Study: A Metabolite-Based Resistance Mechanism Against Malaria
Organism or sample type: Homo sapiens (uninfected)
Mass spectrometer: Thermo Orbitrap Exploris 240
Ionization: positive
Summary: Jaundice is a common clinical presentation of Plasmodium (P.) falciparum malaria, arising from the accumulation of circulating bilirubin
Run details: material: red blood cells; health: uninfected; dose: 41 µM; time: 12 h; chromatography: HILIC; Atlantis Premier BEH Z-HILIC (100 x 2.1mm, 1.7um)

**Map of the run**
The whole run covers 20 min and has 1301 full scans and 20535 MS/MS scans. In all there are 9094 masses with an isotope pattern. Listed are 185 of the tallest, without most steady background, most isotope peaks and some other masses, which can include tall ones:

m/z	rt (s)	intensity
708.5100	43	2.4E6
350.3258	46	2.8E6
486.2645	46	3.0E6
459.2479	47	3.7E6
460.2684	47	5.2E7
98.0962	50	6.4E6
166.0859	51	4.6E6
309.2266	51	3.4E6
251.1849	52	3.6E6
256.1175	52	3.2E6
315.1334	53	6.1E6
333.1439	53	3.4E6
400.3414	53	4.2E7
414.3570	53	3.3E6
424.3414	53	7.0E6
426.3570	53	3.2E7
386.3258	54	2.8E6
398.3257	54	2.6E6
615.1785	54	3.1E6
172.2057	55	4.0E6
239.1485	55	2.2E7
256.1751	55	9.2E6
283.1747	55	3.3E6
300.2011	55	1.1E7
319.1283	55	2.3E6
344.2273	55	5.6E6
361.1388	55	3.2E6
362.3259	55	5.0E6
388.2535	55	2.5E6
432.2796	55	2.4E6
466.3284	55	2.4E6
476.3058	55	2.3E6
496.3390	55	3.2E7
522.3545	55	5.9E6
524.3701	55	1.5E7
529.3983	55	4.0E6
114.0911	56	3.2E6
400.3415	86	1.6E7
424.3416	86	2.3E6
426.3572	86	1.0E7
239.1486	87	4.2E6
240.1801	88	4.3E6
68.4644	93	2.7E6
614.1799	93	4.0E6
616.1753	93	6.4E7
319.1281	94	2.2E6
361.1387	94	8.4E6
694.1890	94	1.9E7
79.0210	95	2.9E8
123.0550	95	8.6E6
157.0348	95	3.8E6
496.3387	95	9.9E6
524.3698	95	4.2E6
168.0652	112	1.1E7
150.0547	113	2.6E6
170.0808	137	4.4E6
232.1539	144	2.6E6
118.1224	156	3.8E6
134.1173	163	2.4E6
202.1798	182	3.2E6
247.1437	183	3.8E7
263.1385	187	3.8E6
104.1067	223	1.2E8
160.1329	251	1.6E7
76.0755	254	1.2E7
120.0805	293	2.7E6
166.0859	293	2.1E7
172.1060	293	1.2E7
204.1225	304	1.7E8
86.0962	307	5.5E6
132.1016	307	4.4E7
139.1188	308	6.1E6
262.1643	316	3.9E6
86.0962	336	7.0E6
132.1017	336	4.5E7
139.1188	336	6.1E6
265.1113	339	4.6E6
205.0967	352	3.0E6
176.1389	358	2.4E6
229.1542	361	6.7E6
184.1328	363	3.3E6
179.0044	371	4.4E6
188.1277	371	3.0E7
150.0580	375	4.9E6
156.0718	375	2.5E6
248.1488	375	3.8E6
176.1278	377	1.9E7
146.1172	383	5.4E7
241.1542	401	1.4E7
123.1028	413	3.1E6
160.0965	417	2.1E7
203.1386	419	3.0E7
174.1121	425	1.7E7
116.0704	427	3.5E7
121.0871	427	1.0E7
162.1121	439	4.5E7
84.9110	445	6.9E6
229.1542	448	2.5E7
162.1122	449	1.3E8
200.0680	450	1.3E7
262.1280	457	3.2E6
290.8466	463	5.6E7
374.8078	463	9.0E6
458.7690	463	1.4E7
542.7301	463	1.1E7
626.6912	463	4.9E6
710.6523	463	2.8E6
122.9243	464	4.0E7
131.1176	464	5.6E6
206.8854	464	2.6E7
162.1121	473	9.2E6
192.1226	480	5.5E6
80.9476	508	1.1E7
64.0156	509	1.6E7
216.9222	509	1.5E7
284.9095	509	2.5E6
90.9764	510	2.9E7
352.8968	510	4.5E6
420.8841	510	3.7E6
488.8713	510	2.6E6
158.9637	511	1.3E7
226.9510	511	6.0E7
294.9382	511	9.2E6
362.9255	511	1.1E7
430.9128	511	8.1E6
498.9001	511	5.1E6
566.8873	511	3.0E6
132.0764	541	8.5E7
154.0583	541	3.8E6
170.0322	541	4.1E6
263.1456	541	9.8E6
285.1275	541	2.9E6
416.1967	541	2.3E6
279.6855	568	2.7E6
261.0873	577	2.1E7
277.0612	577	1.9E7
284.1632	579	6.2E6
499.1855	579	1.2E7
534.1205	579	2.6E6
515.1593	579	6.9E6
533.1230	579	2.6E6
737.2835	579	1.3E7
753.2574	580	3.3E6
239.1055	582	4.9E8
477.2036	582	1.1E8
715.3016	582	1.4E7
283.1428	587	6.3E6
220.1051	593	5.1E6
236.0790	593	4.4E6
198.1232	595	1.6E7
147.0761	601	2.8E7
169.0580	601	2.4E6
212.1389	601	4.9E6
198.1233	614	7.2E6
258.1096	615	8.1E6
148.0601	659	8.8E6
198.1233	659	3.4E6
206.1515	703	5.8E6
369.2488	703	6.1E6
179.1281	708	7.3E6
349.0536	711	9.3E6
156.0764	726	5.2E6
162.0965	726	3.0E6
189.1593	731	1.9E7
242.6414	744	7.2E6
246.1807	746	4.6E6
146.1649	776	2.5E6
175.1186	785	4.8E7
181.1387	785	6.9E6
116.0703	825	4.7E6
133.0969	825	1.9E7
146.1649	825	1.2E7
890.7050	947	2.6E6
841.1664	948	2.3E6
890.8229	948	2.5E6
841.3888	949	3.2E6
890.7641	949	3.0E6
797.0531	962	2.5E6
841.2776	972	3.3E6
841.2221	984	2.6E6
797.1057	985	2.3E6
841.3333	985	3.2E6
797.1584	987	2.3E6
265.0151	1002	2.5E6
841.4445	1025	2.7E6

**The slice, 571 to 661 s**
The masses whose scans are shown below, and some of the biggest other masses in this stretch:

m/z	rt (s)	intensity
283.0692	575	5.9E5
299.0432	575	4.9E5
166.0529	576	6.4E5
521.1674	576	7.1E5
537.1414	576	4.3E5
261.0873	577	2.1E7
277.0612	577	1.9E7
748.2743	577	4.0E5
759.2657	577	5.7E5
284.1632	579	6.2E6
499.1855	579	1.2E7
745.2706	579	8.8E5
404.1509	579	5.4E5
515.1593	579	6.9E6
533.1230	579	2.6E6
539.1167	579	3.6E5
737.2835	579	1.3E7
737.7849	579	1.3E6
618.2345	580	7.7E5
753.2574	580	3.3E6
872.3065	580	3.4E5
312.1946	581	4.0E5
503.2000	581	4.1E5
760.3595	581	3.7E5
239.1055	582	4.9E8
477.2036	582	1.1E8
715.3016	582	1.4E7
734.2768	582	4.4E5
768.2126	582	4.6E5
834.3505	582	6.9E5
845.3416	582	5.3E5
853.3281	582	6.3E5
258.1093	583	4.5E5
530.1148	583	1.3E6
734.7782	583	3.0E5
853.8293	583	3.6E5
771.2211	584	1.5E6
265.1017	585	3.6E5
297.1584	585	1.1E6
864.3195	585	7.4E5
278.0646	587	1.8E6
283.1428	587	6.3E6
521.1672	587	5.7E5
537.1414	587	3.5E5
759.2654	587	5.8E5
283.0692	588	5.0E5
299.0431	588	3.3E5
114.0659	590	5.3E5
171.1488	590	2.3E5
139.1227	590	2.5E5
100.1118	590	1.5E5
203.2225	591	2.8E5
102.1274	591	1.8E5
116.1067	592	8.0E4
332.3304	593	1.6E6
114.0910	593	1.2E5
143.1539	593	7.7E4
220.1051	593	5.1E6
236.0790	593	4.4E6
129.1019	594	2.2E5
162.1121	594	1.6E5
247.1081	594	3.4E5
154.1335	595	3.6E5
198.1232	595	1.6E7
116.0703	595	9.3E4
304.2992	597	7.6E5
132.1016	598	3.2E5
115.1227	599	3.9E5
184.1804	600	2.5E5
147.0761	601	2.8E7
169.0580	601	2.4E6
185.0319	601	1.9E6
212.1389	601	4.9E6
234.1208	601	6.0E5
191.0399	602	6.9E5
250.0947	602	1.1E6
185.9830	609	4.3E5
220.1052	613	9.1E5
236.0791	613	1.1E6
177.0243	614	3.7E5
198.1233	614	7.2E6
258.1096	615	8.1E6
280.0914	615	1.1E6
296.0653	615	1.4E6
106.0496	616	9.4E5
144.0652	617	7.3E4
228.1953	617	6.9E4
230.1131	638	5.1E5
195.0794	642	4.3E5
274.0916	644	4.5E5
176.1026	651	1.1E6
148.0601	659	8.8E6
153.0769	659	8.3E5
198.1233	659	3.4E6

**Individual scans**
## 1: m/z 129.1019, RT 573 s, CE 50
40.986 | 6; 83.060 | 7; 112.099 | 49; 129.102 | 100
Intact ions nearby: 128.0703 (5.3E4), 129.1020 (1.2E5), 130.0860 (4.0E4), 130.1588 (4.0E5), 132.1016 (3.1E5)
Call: Likely formula C6H12N2O ([M+H]+, ion C6H13N2O+).
Chance of each structure for C6H12N2O [M+H]+: N-(3,4,5,6-tetrahydro-2H-azepin-7-yl)hydroxylamine, ONC1=NCCCCC1, p=28%; none of these, p=72%
Peak formulas, by exact mass: 129.102 precursor; 83.060 C4H7N2+ loss of C2H6O

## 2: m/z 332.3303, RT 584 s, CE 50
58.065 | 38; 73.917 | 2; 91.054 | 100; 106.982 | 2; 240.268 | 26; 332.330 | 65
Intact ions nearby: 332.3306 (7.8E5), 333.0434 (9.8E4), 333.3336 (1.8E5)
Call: Composition C23H42N+; not identified further. Likely class: Benzene and substituted derivatives.
Peak formulas, by exact mass: 332.330 precursor; 240.268 C16H34N+ loss of C7H8; 91.054 C7H7+; 58.065 C3H8N+

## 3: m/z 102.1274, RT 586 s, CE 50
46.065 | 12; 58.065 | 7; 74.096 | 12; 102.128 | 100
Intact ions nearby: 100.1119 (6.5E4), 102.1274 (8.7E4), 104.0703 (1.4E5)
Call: [M+H]+ of C6H15N, probably Triethylamine, CCN(CC)CC. Likely class: Organonitrogen compounds.
Chance of each structure for C6H15N [M+H]+: Triethylamine, CCN(CC)CC, p=71%; none of these, p=29%
Peak formulas, by exact mass: 102.128 precursor; 74.096 C4H12N+ loss of C2H4; 58.065 C3H8N+ loss of C3H8; 46.065 C2H8N+ loss of C4H8

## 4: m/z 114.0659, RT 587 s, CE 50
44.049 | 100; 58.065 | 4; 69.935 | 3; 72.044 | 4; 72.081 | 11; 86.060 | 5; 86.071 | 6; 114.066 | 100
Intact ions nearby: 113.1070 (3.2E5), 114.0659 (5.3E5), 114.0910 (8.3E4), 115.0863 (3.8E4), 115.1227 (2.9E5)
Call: [M+H]+ of C4H7N3O, probably Creatinine, CN1CC(=O)NC1=N. Likely class: Carboxylic acids and derivatives.
Chance of each structure for C4H7N3O [M+H]+: Creatinine, CN1CC(=O)NC1=N, p=87%; none of these, p=13%
Peak formulas, by exact mass: 114.066 precursor; 86.071 C3H8N3+ loss of CO; 44.049 C2H6N+ loss of C2H2N2O

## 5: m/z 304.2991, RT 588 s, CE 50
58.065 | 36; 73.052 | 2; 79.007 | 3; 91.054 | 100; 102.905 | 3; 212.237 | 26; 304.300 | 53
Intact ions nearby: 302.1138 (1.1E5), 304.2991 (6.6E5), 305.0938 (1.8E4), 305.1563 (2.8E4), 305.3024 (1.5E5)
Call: Benzododecinium, CCCCCCCCCCCC[N+](C)(C)Cc1ccccc1 or a close isomer (C21H38N, [M]+). Likely class: Benzene and substituted derivatives.
Peak formulas, by exact mass: 304.300 precursor; 212.237 C14H30N+ loss of C7H8; 91.054 C7H7+; 58.065 C3H8N+

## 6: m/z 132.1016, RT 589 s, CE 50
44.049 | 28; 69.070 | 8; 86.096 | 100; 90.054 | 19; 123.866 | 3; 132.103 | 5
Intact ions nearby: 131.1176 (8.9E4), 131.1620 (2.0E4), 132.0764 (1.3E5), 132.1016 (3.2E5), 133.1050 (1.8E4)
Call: Likely formula C6H13NO2 ([M+H]+, ion C6H14NO2+). Likely class: Carboxylic acids and derivatives.
Chance of each structure for C6H13NO2 [M+H]+: 2-(propylamino)propanoic acid, CCCNC(C)C(=O)O, p=7%; Leucine, CC(C)CC(N)C(=O)O, p=3%; none of these, p=90%
Peak formulas, by exact mass: 132.103 precursor; 90.054 C3H8NO2+ loss of C3H6; 86.096 C5H12N+ loss of CH2O2; 69.070 C5H9+ loss of CH5NO2; 44.049 C2H6N+ loss of C4H8O2

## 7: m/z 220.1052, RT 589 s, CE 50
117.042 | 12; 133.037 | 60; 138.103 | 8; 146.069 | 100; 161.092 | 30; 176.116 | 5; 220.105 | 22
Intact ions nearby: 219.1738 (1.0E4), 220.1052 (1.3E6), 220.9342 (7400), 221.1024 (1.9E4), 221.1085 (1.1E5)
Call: [M+Na]+ of C9H15N3O2; best candidate, uncertain: Hercynine, C[N+](C)(C)C(Cc1cnc[nH]1)C(=O)[O-]. Likely class: Carboxylic acids and derivatives.
Chance of each structure for C9H15N3O2 [M+Na]+: Hercynine, C[N+](C)(C)C(Cc1cnc[nH]1)C(=O)[O-], p=58%; none of these, p=42%
Peak formulas, by exact mass: 220.105 precursor; 176.116 C8H15N3Na+ loss of CO2; 146.069 C6H9N3Na+ loss of C3H6O2; 138.103 C7H12N3+ loss of C2H3NaO2; 133.037 C5H6N2NaO+ loss of C4H9NO; 117.042 C5H6N2Na+

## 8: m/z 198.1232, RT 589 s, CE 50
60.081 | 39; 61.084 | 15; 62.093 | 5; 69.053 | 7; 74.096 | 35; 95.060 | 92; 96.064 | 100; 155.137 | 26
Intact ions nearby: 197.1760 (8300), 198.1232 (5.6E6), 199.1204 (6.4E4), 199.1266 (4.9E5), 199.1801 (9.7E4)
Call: Elutes with scan 7, and the two masses fit one molecule, C9H15N3O2, as [M+Na]+ there and [M+H]+ here. So this ion is probably C9H16N3O2+.
Chance of each structure for C9H15N3O2 [M+H]+: Hercynine, C[N+](C)(C)C(Cc1cnc[nH]1)C(=O)[O-], p=43%; none of these, p=57%
Peak formulas, by exact mass: 95.060 C5H7N2+; 74.096 C4H12N+; 60.081 C3H10N+

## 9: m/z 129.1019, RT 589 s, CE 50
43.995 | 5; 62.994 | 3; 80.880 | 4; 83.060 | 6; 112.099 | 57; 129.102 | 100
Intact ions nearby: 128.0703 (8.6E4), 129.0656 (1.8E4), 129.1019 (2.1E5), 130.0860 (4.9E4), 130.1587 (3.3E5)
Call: Composition C6H13N2O+; not identified further.
Chance of each structure for C6H12N2O [M+H]+: N-(3,4,5,6-tetrahydro-2H-azepin-7-yl)hydroxylamine, ONC1=NCCCCC1, p=7%; 1-ethyl-3-hydroxy-2-methyl-2H-imidazole, CCN1C=CN(O)C1C, p=4%; 1-hydroxy-4-methylpiperidin-2-imine, CC1CCN(O)C(=N)C1, p=3%; none of these, p=86%
Peak formulas, by exact mass: 129.102 precursor; 83.060 C4H7N2+ loss of C2H6O

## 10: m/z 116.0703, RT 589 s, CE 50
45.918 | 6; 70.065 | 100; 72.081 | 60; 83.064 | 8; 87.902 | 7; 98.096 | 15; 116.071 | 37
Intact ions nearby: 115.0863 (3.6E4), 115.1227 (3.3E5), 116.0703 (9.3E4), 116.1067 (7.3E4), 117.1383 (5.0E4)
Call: [M+H]+ of C5H9NO2: Proline, O=C(O)C1CCCN1. Likely class: Carboxylic acids and derivatives.
Chance of each structure for C5H9NO2 [M+H]+: Proline, O=C(O)C1CCCN1, p=93%; none of these, p=7%
Peak formulas, by exact mass: 116.071 precursor; 72.081 C4H10N+ loss of CO2; 70.065 C4H8N+ pyrrolinium (proline/pyrrolidine immonium)

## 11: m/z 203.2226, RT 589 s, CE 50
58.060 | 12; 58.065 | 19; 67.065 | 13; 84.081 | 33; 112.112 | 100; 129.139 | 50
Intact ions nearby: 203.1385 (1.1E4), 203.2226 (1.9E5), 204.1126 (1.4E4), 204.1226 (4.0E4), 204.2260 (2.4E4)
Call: [M+H]+ of C10H26N4: Spermine, NCCCNCCCCNCCCN. Some main peaks are unassigned, so the spectrum may be mixed.

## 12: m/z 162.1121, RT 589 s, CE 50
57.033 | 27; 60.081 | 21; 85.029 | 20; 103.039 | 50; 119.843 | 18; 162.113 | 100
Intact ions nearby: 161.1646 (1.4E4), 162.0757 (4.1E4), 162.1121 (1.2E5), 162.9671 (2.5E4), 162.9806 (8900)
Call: Composition C7H16NO3+; not identified further.
Peak formulas, by exact mass: 162.113 precursor; 103.039 C4H7O3+ loss of C3H9N; 85.029 C4H5O2+; 60.081 C3H10N+; 57.033 C3H5O+

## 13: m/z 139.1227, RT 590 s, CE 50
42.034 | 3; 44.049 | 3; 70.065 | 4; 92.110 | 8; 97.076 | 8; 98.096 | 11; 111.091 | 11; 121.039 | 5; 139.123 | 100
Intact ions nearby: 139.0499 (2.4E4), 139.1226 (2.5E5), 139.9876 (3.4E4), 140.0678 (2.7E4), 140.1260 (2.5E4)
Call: Composition C8H15N2+; not identified further.
Peak formulas, by exact mass: 139.123 precursor; 111.091 C6H11N2+ loss of C2H4; 98.096 C6H12N+ loss of C2H3N; 97.076 C5H9N2+ loss of C3H6; 70.065 C4H8N+ loss of C4H7N; 44.049 C2H6N+ loss of C6H9N; 42.034 C2H4N+ loss of C6H11N

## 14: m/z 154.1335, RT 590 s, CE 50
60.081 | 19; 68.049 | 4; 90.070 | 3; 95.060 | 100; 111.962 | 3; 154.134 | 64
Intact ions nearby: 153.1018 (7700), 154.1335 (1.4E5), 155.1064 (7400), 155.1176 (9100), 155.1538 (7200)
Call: Composition C8H16N3+; not identified further. May be an in-source fragment.
Peak formulas, by exact mass: 154.134 precursor; 95.060 C5H7N2+ loss of C3H9N; 60.081 C3H10N+ loss of C5H6N2

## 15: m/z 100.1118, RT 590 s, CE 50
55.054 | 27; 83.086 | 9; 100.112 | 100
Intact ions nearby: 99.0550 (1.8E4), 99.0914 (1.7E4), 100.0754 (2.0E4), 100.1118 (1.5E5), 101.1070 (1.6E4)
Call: Composition C6H14N+; not identified further.
Peak formulas, by exact mass: 100.112 precursor; 83.086 C6H11+ loss of NH3; 55.054 C4H7+ loss of C2H7N

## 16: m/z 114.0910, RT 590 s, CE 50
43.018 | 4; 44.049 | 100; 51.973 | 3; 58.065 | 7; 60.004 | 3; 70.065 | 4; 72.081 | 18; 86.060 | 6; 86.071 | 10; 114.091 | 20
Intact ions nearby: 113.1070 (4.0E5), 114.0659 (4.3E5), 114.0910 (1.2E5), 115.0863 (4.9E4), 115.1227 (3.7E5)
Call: Composition C6H12NO+; not identified further.
Peak formulas, by exact mass: 114.091 precursor; 86.060 C4H8NO+ loss of C2H4; 72.081 C4H10N+ loss of C2H2O; 70.065 C4H8N+ loss of C2H4O; 58.065 C3H8N+ loss of C3H4O; 44.049 C2H6N+ loss of C4H6O

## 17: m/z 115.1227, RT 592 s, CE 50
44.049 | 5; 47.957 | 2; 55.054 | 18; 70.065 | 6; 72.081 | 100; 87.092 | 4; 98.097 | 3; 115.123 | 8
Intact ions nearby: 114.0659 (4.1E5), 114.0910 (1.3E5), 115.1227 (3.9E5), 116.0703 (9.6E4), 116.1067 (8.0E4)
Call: Likely formula C6H14N2 ([M+H]+, ion C6H15N2+).
Chance of each structure for C6H14N2 [M+H]+: 2,4,5-trimethylimidazolidine, CC1NC(C)C(C)N1, p=5%; 2-methyl-1,3-diazepane, CC1NCCCCN1, p=4%; N'-ethenylbutane-1,4-diamine, C=CNCCCCN, p=4%; 2-(aziridin-1-yl)-2-methylpropan-1-amine, CC(C)(CN)N1CC1, p=3%; none of these, p=84%
Peak formulas, by exact mass: 115.123 precursor; 72.081 C4H10N+ loss of C2H5N; 70.065 C4H8N+ loss of C2H7N; 55.054 C4H7+ loss of C2H8N2; 44.049 C2H6N+ loss of C4H9N

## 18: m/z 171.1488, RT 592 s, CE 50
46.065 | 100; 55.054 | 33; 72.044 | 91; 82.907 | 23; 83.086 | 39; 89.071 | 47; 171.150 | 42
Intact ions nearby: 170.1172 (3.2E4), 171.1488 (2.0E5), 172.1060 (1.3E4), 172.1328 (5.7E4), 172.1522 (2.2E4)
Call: [M+H]+ of C9H18N2O: 3-Cyclohexyl-1,1-dimethylurea, CN(C)C(=O)NC1CCCCC1. Likely class: Organic carbonic acids and derivatives.
Chance of each structure for C9H18N2O [M+H]+: 3-Cyclohexyl-1,1-dimethylurea, CN(C)C(=O)NC1CCCCC1, p=92%; none of these, p=8%
Peak formulas, by exact mass: 171.150 precursor; 89.071 C3H9N2O+ loss of C6H10; 83.086 C6H11+ loss of C3H8N2O; 72.044 C3H6NO+ loss of C6H13N; 55.054 C4H7+; 46.065 C2H8N+

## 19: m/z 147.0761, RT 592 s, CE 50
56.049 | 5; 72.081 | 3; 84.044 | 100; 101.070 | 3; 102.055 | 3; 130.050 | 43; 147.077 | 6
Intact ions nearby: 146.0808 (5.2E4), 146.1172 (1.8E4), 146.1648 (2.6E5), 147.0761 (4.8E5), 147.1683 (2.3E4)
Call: C5H10N2O3, seen as [M+H]+. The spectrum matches Glutamine, N=C(O)CCC(N)C(=O)O (MSI level 2). Class: Organic acids and derivatives / Carboxylic acids and derivatives.
Peak formulas, by exact mass: 147.077 precursor; 130.050 C5H8NO3+ loss of NH3; 102.055 C4H8NO2+ loss of CH3NO; 101.070 C4H9N2O+ loss of CH2O2; 84.044 C4H6NO+ loss of CH5NO2; 56.049 C3H6N+ loss of C2H5NO3

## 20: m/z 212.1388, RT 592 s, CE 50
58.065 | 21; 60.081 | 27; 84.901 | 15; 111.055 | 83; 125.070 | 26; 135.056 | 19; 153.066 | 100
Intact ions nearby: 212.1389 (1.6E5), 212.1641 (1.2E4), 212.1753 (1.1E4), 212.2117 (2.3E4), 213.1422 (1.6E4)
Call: Composition C10H18N3O2+; not identified further.
Peak formulas, by exact mass: 153.066 C7H9N2O2+ loss of C3H9N; 135.056 C7H7N2O+; 125.070 C6H9N2O+ loss of C4H9NO; 111.055 C5H7N2O+; 60.081 C3H10N+; 58.065 C3H8N+

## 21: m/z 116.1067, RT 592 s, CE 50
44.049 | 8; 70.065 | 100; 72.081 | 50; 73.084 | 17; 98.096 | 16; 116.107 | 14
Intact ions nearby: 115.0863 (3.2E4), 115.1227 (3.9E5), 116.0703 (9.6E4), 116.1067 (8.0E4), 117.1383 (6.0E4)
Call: Composition C6H14NO+; not identified further.
Peak formulas, by exact mass: 116.107 precursor; 98.096 C6H12N+ loss of H2O; 72.081 C4H10N+ loss of C2H4O; 70.065 C4H8N+ loss of C2H6O; 44.049 C2H6N+ loss of C4H8O

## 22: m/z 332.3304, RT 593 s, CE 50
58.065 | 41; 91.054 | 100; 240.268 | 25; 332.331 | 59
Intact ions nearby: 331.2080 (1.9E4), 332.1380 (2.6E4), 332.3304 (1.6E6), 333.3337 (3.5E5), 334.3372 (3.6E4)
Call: Composition C23H42N+; not identified further. Likely class: Benzene and substituted derivatives.
Peak formulas, by exact mass: 332.331 precursor; 240.268 C16H34N+ loss of C7H8; 91.054 C7H7+; 58.065 C3H8N+

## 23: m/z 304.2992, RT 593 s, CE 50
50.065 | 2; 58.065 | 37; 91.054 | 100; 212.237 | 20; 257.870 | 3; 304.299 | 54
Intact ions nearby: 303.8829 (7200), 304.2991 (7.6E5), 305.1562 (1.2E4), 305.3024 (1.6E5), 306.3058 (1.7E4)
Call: Composition C21H38N+; not identified further. Likely class: Benzene and substituted derivatives.
Peak formulas, by exact mass: 304.299 precursor; 212.237 C14H30N+ loss of C7H8; 91.054 C7H7+; 58.065 C3H8N+

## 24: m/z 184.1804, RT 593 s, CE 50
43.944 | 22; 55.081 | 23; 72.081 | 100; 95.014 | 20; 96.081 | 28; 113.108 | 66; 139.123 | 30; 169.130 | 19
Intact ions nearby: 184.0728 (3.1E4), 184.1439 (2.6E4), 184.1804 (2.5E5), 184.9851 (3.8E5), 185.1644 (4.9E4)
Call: Composition C10H22N3+; not identified further.
Peak formulas, by exact mass: 139.123 C8H15N2+ loss of C2H7N; 113.108 C6H13N2+ loss of C4H9N; 96.081 C6H10N+ loss of C4H12N2; 72.081 C4H10N+

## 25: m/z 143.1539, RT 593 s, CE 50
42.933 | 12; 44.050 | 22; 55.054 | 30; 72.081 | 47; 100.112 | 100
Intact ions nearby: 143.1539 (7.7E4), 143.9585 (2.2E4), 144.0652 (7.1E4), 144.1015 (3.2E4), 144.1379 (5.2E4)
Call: Composition C8H19N2+; not identified further.
Peak formulas, by exact mass: 100.112 C6H14N+ loss of C2H5N; 72.081 C4H10N+ loss of C4H9N; 55.054 C4H7+ loss of C4H12N2; 44.050 C2H6N+ loss of C6H13N

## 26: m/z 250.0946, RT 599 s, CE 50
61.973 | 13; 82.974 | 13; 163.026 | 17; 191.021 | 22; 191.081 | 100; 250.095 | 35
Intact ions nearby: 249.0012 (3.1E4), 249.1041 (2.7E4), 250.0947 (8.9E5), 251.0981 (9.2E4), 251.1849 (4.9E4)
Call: Appears at about the same time as scan 20, and the two masses fit one molecule, C10H17N3O2, as [M+H]+ there and [M+K]+ here. The ion is then C10H17KN3O2+.
Peak formulas, by exact mass: 250.095 precursor; 191.021 C7H8KN2O2+ loss of C3H9N; 163.026 C6H8KN2O+ loss of C4H9NO

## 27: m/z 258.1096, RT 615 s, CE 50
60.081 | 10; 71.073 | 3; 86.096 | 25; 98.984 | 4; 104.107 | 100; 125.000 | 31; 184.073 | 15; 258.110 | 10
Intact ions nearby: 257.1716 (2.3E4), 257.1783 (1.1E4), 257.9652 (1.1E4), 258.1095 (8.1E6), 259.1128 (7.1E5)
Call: Putatively Glycero-3-phosphocholine (C8H20NO6P, [M+H]+): C(O)(CO)COP(=O)([O-])OCC[N+](C)(C)C. Compound class: Glycerophospholipids.
Peak formulas, by exact mass: 258.110 precursor; 184.073 C5H15NO4P+ loss of C3H6O2; 125.000 C2H6O4P+; 104.107 C5H14NO+; 98.984 H4O4P+; 86.096 C5H12N+; 60.081 C3H10N+

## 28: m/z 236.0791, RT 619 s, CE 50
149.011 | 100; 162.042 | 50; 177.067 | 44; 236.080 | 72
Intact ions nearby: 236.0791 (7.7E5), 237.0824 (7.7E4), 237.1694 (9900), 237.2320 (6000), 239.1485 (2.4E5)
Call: [M+K]+ of C9H15N3O2; best candidate, uncertain: Hercynine, C[N+](C)(C)C(Cc1cnc[nH]1)C(=O)[O-]. Likely class: Carboxylic acids and derivatives. This ion alone may not settle the call.
Peak formulas, by exact mass: 236.080 precursor; 162.042 C6H9KN3+ loss of C3H6O2; 149.011 C5H6KN2O+ loss of C4H9NO

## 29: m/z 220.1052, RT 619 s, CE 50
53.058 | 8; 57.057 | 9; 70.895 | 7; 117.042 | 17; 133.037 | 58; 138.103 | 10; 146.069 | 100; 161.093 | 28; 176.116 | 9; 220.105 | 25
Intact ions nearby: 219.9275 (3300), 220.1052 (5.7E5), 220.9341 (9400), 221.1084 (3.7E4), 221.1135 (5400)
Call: Appears at about the same time as scan 28, and together they fit one molecule, C9H15N3O2, as [M+K]+ there and [M+Na]+ here. [M+Na]+ of C9H15N3O2; best candidate, uncertain: Hercynine, C[N+](C)(C)C(Cc1cnc[nH]1)C(=O)[O-]. Likely class: Carboxylic acids and derivatives.
Chance of each structure for C9H15N3O2 [M+Na]+: Hercynine, C[N+](C)(C)C(Cc1cnc[nH]1)C(=O)[O-], p=58%; none of these, p=42%
Peak formulas, by exact mass: 220.105 precursor; 176.116 C8H15N3Na+ loss of CO2; 146.069 C6H9N3Na+ loss of C3H6O2; 138.103 C7H12N3+ loss of C2H3NaO2; 133.037 C5H6N2NaO+ loss of C4H9NO; 117.042 C5H6N2Na+

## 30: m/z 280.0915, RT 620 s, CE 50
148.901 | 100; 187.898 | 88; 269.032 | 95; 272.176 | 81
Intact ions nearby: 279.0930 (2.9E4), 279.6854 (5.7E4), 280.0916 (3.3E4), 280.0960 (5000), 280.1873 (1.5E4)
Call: Comes out with scan 27, and the two masses fit one molecule, C8H20NO6P, as [M+H]+ there and [M+Na]+ here. The ion is then C8H20NNaO6P+.

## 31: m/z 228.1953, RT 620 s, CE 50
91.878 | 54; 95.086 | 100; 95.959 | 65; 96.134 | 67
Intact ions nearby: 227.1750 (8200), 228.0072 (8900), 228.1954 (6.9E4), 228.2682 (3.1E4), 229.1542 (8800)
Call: Composition C13H26NO2+; not identified further.

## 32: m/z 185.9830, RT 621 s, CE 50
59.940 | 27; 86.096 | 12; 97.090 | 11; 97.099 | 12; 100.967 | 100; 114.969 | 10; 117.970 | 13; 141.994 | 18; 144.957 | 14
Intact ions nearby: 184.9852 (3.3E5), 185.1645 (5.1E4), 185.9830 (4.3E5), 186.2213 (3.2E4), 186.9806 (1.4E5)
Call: Likely inorganic or metal-containing ion.

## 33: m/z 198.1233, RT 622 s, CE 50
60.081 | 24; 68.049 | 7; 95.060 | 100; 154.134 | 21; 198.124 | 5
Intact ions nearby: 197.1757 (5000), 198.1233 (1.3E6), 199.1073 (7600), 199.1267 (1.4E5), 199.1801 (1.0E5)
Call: Appears at about the same time as scan 28, and together they fit one molecule, C9H15N3O2, as [M+K]+ there and [M+H]+ here. [M+H]+ of C9H15N3O2, probably Hercynine, C[N+](C)(C)C(Cc1cnc[nH]1)C(=O)[O-]. Likely class: Carboxylic acids and derivatives.
Chance of each structure for C9H15N3O2 [M+H]+: Hercynine, C[N+](C)(C)C(Cc1cnc[nH]1)C(=O)[O-], p=71%; none of these, p=29%
Peak formulas, by exact mass: 198.124 precursor; 154.134 C8H16N3+ loss of CO2; 95.060 C5H7N2+; 68.049 C4H6N+; 60.081 C3H10N+ protonated trimethylamine

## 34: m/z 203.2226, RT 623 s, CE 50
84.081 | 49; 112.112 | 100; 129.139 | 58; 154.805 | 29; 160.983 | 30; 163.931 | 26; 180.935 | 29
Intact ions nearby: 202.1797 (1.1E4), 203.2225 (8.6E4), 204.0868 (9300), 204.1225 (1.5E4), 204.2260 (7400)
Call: Composition C10H27N4+; not identified further. A better scan would help confirm this. Some main peaks are unassigned, so the spectrum may be mixed.

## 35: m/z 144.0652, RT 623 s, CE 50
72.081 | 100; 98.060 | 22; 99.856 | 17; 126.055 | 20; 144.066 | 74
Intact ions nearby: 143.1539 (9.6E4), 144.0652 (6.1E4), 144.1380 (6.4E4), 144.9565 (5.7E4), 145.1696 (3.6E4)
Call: Likely formula C6H9NO3 ([M+H]+, ion C6H10NO3+). The spectrum may be mixed.
Chance of each structure for C6H9NO3 [M+H]+: Trimethadione, CN1C(=O)OC(C)(C)C1=O, p=38%; 5,6-dimethylmorpholine-2,3-dione, CC1NC(=O)C(=O)OC1C, p=5%; none of these, p=57%
Peak formulas, by exact mass: 144.066 precursor; 126.055 C6H8NO2+ loss of H2O; 98.060 C5H8NO+ loss of CH2O2; 72.081 C4H10N+ loss of C2O3

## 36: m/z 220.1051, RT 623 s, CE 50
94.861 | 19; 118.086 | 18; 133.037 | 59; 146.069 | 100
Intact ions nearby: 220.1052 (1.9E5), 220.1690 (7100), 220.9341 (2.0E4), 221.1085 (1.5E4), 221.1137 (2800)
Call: Appears at about the same time as scan 33, and together they fit one molecule, C9H15N3O2, as [M+H]+ there and [M+Na]+ here. So this ion is probably C9H15N3NaO2+.
Peak formulas, by exact mass: 146.069 C6H9N3Na+ loss of C3H6O2; 133.037 C5H6N2NaO+ loss of C4H9NO; 118.086 C5H12NO2+

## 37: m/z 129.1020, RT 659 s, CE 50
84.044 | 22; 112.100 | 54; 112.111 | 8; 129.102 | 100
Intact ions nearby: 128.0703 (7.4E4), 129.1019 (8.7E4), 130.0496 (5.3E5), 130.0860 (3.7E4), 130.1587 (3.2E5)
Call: Likely formula C6H12N2O ([M+H]+, ion C6H13N2O+).
Peak formulas, by exact mass: 129.102 precursor; 84.044 C4H6NO+ loss of C2H7N

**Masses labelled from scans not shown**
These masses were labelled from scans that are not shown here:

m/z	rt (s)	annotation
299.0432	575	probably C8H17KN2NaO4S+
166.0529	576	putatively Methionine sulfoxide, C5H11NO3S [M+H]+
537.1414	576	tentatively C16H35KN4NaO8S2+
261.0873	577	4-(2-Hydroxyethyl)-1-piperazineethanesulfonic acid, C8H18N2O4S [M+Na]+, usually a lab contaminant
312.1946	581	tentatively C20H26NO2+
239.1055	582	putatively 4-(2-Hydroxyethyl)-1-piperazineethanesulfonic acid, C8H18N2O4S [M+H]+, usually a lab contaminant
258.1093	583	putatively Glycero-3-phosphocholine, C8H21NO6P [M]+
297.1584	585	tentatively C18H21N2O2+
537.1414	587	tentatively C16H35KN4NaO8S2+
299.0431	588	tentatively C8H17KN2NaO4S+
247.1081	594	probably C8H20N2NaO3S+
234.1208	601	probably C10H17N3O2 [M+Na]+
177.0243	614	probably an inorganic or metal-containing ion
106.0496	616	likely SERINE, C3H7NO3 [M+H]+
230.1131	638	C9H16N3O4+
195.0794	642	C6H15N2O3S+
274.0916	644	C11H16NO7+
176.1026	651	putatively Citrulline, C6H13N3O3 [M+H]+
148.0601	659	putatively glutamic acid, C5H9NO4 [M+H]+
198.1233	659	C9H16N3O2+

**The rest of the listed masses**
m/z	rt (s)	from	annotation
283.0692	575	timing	probably [M+2Na-H]+ of the molecule that gives 261.0873 (C8H18N2O4S), usually a lab contaminant
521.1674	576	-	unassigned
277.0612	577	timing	probably [M+K]+ of the molecule that gives 261.0873 (C8H18N2O4S), usually a lab contaminant
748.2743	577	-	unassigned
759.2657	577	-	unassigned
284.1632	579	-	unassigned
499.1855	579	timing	probably [2M+Na]+ of the molecule that gives 261.0873 (C8H18N2O4S), usually a lab contaminant
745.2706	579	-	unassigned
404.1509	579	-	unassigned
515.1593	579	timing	probably [2M+K]+ of the molecule that gives 239.1055 (C8H18N2O4S), usually a lab contaminant
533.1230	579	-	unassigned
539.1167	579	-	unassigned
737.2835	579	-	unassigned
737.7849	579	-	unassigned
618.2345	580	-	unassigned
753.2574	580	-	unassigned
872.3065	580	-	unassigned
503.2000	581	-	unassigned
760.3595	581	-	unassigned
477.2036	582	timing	probably [2M+H]+ of the molecule that gives 239.1055 (C8H18N2O4S), usually a lab contaminant
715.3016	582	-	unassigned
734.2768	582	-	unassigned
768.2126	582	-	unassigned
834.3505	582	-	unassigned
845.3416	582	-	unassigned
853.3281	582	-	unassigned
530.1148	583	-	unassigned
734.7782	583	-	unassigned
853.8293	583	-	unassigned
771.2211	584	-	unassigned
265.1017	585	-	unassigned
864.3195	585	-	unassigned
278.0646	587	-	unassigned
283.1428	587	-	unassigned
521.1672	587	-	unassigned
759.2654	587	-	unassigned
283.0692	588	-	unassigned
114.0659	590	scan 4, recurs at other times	likely Creatinine, C4H7N3O [M+H]+ (perhaps background, or a peak's tail)
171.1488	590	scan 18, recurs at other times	3-Cyclohexyl-1,1-dimethylurea, C9H18N2O [M+H]+ (perhaps background, or a peak's tail)
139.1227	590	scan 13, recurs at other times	C8H15N2+ (perhaps background, or a peak's tail)
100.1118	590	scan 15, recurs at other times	C6H14N+ (perhaps background, or a peak's tail)
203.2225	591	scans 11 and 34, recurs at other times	likely Spermine, C10H26N4 [M+H]+ (the spectrum may be mixed) (perhaps background, or a peak's tail)
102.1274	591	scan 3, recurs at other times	likely Triethylamine, C6H15N [M+H]+, usually a lab contaminant (perhaps background, or a peak's tail)
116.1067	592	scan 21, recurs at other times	C6H14NO+ (perhaps background, or a peak's tail)
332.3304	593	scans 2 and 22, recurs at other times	C23H42N+ (perhaps background, or a peak's tail)
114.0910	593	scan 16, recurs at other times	C6H12NO+ (perhaps background, or a peak's tail)
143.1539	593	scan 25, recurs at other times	C8H19N2+ (perhaps background, or a peak's tail)
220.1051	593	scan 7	tentatively Hercynine, C9H15N3O2 [M+Na]+
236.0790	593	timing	probably [M+K]+ of the molecule that gives 220.1051 (tentatively Hercynine)
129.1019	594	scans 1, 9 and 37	probably C6H12N2O [M+H]+
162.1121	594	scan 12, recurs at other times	C7H16NO3+ (perhaps background, or a peak's tail)
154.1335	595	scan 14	C8H16N3+
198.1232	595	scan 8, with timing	probably [M+H]+ of the molecule that gives 220.1051 (tentatively Hercynine)
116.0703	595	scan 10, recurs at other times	Proline, C5H9NO2 [M+H]+ (perhaps background, or a peak's tail)
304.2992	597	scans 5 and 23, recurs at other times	Benzododecinium or an isomer, C21H38N [M]+, usually a lab contaminant (perhaps background, or a peak's tail)
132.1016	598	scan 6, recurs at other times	probably C6H13NO2 [M+H]+ (perhaps background, or a peak's tail)
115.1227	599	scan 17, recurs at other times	probably C6H14N2 [M+H]+ (perhaps background, or a peak's tail)
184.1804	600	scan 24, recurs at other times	C10H22N3+ (perhaps background, or a peak's tail)
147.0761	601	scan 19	putatively Glutamine, C5H10N2O3 [M+H]+
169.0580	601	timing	probably [M+Na]+ of the molecule that gives 147.0761 (putatively Glutamine)
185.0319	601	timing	probably [M+K]+ of the molecule that gives 147.0761 (putatively Glutamine)
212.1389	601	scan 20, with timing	probably [M+H]+ of the molecule that gives 234.1208 (C10H17N3O2)
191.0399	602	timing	probably [M+2Na-H]+ of the molecule that gives 147.0761 (putatively Glutamine)
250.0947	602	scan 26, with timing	probably [M+K]+ of the molecule that gives 234.1208 (C10H17N3O2)
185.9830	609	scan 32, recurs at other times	probably an inorganic or metal-containing ion (perhaps background, or a peak's tail)
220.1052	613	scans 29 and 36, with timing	probably [M+Na]+ of the molecule that gives 198.1233 (likely Hercynine)
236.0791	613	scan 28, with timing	probably [M+K]+ of the molecule that gives 198.1233 (likely Hercynine)
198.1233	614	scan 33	likely Hercynine, C9H15N3O2 [M+H]+
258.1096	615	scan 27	putatively Glycero-3-phosphocholine, C8H20NO6P [M+H]+
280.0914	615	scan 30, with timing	probably [M+Na]+ of the molecule that gives 258.1096 (putatively Glycero-3-phosphocholine)
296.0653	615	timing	probably [M+K]+ of the molecule that gives 258.1096 (putatively Glycero-3-phosphocholine)
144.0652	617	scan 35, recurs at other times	probably C6H9NO3 [M+H]+ (the spectrum may be mixed) (perhaps background, or a peak's tail)
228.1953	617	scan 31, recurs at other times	probably C13H26NO2+ (perhaps background, or a peak's tail)
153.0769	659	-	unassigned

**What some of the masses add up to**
- At 577 s, 4 masses probably come from one molecule, 4-(2-Hydroxyethyl)-1-piperazineethanesulfonic acid (C8H18N2O4S), usually a lab contaminant: 261.0873 [M+Na]+, 277.0612 [M+K]+, 283.0692 [M+2Na-H]+ and 499.1855 [2M+Na]+.
- At 582 s, 3 masses probably come from one molecule, putatively 4-(2-Hydroxyethyl)-1-piperazineethanesulfonic acid (C8H18N2O4S), usually a lab contaminant: 239.1055 [M+H]+, 477.2036 [2M+H]+ and 515.1593 [2M+K]+.
- At 593 s, 3 masses probably come from one molecule, tentatively Hercynine (C9H15N3O2): 220.1051 [M+Na]+, 198.1232 [M+H]+ and 236.0790 [M+K]+.
- At 601 s, 4 masses probably come from one molecule, putatively Glutamine (C5H10N2O3): 147.0761 [M+H]+, 169.0580 [M+Na]+, 185.0319 [M+K]+ and 191.0399 [M+2Na-H]+.
- At 601 s, 3 masses probably come from one molecule, C10H17N3O2: 234.1208 [M+Na]+, 212.1389 [M+H]+ and 250.0947 [M+K]+.
- At 614 s, 3 masses probably come from one molecule, likely Hercynine (C9H15N3O2): 198.1233 [M+H]+, 220.1052 [M+Na]+ and 236.0791 [M+K]+.
- At 615 s, 3 masses probably come from one molecule, putatively Glycero-3-phosphocholine (C8H20NO6P): 258.1096 [M+H]+, 280.0914 [M+Na]+ and 296.0653 [M+K]+.